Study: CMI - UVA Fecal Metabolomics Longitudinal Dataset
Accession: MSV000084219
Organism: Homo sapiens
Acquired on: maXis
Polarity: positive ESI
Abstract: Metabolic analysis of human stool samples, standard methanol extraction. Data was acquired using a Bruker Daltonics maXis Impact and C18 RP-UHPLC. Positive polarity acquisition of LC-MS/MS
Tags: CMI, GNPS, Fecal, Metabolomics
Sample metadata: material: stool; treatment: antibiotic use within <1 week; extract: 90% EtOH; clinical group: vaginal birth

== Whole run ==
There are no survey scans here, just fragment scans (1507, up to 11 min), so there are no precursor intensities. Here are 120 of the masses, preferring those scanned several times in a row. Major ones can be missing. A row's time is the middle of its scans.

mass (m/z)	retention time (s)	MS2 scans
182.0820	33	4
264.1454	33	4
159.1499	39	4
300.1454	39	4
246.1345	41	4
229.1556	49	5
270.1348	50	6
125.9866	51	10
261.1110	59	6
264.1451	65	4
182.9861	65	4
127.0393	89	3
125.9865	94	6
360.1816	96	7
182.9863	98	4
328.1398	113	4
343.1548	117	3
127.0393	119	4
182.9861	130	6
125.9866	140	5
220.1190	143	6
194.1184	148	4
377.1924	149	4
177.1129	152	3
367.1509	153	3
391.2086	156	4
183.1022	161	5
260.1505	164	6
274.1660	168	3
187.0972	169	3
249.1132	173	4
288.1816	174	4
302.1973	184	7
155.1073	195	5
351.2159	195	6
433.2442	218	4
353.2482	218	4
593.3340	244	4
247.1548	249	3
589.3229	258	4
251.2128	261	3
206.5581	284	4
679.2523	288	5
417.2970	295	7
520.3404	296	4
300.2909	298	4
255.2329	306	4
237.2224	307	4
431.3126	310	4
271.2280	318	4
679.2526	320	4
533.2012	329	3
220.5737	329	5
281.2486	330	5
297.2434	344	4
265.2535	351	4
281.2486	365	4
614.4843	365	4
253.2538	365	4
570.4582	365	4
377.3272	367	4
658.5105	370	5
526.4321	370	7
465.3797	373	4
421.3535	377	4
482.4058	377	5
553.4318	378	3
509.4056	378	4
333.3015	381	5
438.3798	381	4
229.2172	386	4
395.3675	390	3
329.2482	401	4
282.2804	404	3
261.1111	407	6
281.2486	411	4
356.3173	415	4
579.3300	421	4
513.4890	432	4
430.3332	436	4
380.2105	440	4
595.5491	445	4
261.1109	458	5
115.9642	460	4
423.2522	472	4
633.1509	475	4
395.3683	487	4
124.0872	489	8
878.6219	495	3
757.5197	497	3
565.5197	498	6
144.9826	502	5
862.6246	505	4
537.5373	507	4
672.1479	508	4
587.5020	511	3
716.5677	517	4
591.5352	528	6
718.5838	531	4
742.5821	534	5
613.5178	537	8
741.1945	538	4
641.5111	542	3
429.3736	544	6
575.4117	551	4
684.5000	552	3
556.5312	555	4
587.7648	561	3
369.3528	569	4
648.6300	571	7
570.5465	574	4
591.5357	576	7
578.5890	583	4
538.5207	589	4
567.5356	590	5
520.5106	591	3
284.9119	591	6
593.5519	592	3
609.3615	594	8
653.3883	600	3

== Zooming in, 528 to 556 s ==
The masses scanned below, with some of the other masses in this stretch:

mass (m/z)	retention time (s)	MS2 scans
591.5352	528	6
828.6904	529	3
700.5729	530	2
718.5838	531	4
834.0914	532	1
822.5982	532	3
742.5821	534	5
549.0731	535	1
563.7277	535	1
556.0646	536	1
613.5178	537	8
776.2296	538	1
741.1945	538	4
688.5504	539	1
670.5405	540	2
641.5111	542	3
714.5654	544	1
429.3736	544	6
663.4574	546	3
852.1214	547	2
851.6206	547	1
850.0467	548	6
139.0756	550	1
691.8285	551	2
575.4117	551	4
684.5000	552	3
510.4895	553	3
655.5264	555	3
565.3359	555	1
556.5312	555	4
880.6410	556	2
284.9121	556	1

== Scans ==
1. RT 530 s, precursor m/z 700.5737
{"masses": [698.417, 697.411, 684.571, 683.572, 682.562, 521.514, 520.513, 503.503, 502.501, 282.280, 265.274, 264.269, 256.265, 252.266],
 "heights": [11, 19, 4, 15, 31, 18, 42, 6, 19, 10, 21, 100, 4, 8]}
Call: [M+H]+ of HexCer 18:1;O2/16:0, C40H77NO8 (rule-based lipid annotation). Double-bond positions are not determined.
Annotated peaks:
  264.269: C18H34N+
  282.280: C18H36NO+
  502.501: C34H64NO+
  682.562: C40H76NO7+

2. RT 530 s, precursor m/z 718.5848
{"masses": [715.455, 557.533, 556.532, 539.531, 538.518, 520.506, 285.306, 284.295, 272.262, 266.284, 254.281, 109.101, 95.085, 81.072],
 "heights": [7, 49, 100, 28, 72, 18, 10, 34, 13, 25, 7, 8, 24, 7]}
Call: Best ion formula, uncertain: C40H80NO9+. Another ion of the same compound would help confirm this.

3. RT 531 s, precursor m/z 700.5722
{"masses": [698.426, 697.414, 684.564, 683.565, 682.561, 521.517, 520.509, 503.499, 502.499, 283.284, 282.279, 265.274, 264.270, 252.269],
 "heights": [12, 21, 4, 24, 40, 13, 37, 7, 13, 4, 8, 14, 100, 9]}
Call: The fragments point to hexosylceramide: HexCer 18:1;O2/16:0, C40H77NO8, [M+H]+.
Annotated peaks:
  252.269: C17H34N+
  264.270: C18H34N+
  282.279: C18H36NO+
  502.499: C34H64NO+
  520.509: C34H66NO2+
  682.561: C40H76NO7+

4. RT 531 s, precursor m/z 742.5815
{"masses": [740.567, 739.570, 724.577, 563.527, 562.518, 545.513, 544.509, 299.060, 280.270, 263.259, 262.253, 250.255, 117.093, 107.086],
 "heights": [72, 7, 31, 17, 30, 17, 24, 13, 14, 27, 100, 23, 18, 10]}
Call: Likely formula C42H79NO9 ([M+H]+, ion C42H80NO9+).

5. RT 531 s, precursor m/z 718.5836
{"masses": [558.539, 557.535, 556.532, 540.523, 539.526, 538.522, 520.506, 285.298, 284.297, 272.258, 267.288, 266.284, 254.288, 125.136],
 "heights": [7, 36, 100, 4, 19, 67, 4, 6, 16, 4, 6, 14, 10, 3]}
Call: Tentatively the lipid HexCer 34:0;O3 (C40H79NO9, [M+H]+). (p = 0.57).
Annotated peaks:
  266.284: C18H36N+
  538.522: C34H68NO3+
  556.532: C34H70NO4+

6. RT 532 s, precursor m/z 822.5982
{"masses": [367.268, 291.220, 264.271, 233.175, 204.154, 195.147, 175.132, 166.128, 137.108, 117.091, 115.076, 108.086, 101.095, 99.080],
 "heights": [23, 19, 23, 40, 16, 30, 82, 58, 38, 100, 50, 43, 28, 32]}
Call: Fragments with one fitting formula: 117.091 C6H13O2+, 115.076 C6H11O2+.

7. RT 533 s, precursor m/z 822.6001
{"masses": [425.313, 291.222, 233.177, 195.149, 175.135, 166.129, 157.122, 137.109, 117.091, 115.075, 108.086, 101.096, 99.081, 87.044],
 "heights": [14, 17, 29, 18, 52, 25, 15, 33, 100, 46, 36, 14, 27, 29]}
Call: Fragments with one fitting formula: 115.075 C6H11O2+, 99.081 C6H11O+, 87.044 C4H7O2+.

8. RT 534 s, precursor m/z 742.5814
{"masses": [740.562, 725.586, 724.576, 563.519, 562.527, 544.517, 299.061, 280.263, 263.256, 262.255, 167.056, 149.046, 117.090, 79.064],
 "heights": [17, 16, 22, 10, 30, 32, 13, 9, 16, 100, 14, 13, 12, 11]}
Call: Fragments with one fitting formula: 149.046 C6H5N4O+.

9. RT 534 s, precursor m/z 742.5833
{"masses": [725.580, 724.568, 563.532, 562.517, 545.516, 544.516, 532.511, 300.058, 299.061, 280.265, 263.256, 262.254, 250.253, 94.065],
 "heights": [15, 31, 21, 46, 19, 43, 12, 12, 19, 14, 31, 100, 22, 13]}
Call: The ion is C42H80NO9+. A better scan would help confirm this.

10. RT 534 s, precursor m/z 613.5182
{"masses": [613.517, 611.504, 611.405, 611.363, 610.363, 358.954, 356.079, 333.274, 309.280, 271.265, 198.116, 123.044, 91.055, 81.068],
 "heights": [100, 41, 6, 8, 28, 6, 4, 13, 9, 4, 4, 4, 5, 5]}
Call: Best ion formula, uncertain: C38H70NaO4+. Another ion of the same compound would help confirm this.

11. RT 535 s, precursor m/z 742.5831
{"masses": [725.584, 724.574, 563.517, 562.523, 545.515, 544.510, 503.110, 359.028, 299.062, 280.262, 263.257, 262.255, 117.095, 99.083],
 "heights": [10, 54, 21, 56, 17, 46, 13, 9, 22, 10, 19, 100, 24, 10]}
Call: The ion is C42H80NO9+.

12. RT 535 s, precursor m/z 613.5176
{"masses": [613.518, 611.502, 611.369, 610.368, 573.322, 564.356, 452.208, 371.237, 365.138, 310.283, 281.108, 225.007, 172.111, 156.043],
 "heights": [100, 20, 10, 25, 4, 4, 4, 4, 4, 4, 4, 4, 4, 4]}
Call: Best ion formula, uncertain: C38H70NaO4+. Another ion of the same compound would help confirm this.

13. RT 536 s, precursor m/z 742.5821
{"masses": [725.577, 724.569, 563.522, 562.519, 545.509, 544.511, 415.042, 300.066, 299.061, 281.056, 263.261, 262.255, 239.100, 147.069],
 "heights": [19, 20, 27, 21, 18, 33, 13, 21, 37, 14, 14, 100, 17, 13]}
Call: The ion is C42H80NO9+. A better scan would help confirm this.

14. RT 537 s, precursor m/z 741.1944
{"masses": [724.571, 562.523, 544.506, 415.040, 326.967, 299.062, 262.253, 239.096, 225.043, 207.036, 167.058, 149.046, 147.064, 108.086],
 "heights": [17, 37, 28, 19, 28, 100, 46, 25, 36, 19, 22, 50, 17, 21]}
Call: Fragments with one fitting formula: 149.046 C6H5N4O+.

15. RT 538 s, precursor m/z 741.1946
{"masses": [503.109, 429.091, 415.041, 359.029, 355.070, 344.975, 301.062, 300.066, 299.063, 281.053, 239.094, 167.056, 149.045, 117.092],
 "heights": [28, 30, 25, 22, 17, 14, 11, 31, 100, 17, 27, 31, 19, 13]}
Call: Fragments with one fitting formula: 149.045 C5H9O5+, 117.092 C6H13O2+.

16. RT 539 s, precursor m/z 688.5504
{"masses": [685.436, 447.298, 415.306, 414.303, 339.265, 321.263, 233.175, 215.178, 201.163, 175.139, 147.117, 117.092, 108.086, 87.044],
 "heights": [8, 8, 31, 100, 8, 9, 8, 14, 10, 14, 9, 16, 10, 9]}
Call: Fragments with one fitting formula: 147.117 C11H15+, 117.092 C6H13O2+, 87.044 C4H7O2+.

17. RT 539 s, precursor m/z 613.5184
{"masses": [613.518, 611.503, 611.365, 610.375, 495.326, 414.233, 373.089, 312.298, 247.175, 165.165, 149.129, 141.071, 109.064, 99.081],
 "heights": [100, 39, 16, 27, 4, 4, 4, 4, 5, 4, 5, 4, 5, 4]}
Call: Fragments with one fitting formula: 149.129 C6H17N2O2+.

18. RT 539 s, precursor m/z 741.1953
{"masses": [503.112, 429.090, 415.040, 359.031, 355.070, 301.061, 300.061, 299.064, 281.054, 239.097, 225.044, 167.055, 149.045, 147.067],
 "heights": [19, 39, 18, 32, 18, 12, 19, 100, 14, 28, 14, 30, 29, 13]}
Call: Fragments with one fitting formula: 147.067 C7H7N4+.

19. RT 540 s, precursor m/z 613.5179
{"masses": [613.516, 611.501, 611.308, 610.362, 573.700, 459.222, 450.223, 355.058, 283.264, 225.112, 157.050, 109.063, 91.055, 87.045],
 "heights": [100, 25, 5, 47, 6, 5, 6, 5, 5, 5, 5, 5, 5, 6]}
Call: Fragments with one fitting formula: 91.055 C7H7+.

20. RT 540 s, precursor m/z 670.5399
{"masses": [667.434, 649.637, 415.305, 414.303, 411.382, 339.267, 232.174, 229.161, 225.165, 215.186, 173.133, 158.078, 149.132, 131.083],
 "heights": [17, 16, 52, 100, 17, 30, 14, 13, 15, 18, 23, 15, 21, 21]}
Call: Fragments with one fitting formula: 173.133 C13H17+, 149.132 C11H17+.

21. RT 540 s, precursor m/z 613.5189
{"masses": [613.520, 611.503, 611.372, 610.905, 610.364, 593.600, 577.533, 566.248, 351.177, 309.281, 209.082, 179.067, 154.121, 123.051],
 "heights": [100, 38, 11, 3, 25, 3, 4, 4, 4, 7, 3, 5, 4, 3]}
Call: Best ion formula, uncertain: C38H70NaO4+.

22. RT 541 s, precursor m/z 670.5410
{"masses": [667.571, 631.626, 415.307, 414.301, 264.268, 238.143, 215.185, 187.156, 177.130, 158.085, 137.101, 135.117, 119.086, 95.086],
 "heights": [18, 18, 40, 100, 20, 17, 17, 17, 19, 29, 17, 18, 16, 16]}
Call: Fragments with one fitting formula: 135.117 C10H15+, 119.086 C9H11+, 95.086 C7H11+.

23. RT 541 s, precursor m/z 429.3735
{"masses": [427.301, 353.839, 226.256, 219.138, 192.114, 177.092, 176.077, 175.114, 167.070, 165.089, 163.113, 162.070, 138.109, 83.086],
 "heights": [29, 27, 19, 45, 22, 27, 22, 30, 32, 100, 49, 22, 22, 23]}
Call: Fragments with one fitting formula: 83.086 C6H11+.

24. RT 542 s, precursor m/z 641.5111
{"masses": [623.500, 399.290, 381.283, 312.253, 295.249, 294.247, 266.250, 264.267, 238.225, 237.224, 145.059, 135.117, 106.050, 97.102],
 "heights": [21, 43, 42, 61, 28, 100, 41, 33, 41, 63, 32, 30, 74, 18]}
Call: Likely formula C36H68N2O7 ([M+H]+, ion C36H69N2O7+).

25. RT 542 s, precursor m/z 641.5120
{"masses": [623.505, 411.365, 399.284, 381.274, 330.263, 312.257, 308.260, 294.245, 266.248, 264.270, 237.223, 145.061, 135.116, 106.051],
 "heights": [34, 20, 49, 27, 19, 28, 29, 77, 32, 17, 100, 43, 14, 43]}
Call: The ion is C36H69N2O7+.

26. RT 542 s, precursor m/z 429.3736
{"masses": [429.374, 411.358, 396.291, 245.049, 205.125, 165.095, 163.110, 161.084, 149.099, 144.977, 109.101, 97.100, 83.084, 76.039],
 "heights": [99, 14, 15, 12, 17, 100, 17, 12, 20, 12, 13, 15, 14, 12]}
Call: Best ion formula, uncertain: C29H49O2+. Some main peaks are unassigned, so the spectrum may be mixed.

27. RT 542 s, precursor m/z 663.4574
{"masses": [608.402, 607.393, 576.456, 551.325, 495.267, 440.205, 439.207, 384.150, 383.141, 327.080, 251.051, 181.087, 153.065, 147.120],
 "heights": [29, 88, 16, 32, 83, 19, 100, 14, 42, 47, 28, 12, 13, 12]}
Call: The ion is C42H64O4P+.

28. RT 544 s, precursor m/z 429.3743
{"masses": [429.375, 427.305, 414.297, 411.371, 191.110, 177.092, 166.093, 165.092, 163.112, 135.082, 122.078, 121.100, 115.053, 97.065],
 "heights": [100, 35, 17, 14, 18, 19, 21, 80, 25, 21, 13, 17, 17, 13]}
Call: The ion is C29H49O2+.

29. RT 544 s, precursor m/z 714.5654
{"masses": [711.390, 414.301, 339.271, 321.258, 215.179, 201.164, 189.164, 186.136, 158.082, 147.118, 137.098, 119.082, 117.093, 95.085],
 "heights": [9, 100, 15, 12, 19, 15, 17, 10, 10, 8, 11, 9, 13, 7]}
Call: Fragments with one fitting formula: 158.082 C7H12NO3+, 147.118 C11H15+, 119.082 C4H11N2O2+.

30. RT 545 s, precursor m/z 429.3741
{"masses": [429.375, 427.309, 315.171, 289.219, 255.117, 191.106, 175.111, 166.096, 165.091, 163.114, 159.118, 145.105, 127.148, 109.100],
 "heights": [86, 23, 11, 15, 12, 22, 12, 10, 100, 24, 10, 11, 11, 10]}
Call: The ion is C29H49O2+. (p = 0.98).
Annotated peaks:
  127.148: C9H19+
  165.091: C10H13O2+
  191.106: C12H15O2+
  429.375: precursor

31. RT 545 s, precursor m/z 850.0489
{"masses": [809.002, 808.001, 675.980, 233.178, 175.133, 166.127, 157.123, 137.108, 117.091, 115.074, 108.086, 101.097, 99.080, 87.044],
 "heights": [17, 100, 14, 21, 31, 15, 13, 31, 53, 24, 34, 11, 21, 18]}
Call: Losses from the precursor: C3H6 to 808.001. Fragments with one fitting formula: 137.108 C8H13N2+, 117.091 C6H13O2+, 87.044 C4H7O2+.

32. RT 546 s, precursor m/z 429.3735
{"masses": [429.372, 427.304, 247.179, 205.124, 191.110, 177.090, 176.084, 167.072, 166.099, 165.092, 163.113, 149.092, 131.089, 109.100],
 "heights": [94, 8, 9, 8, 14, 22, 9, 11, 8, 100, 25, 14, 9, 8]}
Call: The ion is C29H49O2+. (p = 0.98).
Annotated peaks:
  165.092: C10H13O2+
  429.372: precursor

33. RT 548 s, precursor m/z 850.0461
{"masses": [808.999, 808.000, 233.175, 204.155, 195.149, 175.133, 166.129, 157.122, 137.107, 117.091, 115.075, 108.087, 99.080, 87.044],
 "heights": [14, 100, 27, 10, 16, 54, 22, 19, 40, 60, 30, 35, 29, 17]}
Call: Fragments with one fitting formula: 137.107 C8H13N2+, 117.091 C6H13O2+, 99.080 C6H11O+, 87.044 C4H7O2+.

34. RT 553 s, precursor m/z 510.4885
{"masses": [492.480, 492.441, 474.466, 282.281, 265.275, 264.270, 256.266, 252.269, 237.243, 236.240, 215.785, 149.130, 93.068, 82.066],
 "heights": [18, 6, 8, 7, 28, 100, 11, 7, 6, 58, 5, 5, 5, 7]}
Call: Level 3: Cer 18:1;O2/14:0 | C32H63NO3 | [M+H]+.
Annotated peaks:
  252.269: C17H34N+
  492.480: C32H62NO2+

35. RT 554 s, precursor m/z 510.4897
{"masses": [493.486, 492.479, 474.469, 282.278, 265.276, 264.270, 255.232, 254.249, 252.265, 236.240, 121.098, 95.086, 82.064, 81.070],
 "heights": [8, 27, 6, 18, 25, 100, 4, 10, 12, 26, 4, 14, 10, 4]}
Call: Fragments are those of a ceramide. Mass fits Cer 18:1;O2/14:0, C32H63NO3, as [M+H]+.
Annotated peaks:
  81.070: C6H9+
  95.086: C7H11+
  254.249: C16H32NO+
  255.232: C16H31O2+
  264.270: C18H34N+
  474.469: C32H60NO+
  492.479: C32H62NO2+

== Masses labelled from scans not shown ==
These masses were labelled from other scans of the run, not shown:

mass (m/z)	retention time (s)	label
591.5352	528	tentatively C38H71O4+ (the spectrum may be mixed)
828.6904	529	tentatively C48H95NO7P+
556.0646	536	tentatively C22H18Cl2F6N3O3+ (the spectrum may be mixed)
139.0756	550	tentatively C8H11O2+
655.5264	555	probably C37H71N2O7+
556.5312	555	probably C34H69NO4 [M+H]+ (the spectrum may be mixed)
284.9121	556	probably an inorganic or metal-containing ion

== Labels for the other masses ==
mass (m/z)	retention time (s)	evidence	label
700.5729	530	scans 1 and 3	HexCer 18:1;O2/16:0, C40H77NO8 [M+H]+
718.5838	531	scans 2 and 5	tentatively HexCer 34:0;O3, C40H79NO9 [M+H]+
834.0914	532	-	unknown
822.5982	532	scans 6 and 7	unknown
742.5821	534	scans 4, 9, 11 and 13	probably C42H79NO9 [M+H]+
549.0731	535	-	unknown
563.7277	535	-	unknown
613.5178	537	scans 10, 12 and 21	tentatively C38H70NaO4+
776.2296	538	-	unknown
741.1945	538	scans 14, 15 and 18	unknown
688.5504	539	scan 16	unknown
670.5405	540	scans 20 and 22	unknown
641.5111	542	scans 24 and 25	probably C36H68N2O7 [M+H]+
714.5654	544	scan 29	unknown
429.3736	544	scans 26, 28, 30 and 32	tentatively C29H49O2+ (the spectrum may be mixed)
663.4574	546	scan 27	probably C42H64O4P+
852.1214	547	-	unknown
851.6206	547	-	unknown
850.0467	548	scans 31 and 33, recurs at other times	unknown (perhaps background, or a peak's tail)
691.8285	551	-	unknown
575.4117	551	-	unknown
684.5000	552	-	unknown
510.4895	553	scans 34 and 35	Cer 18:1;O2/14:0, C32H63NO3 [M+H]+
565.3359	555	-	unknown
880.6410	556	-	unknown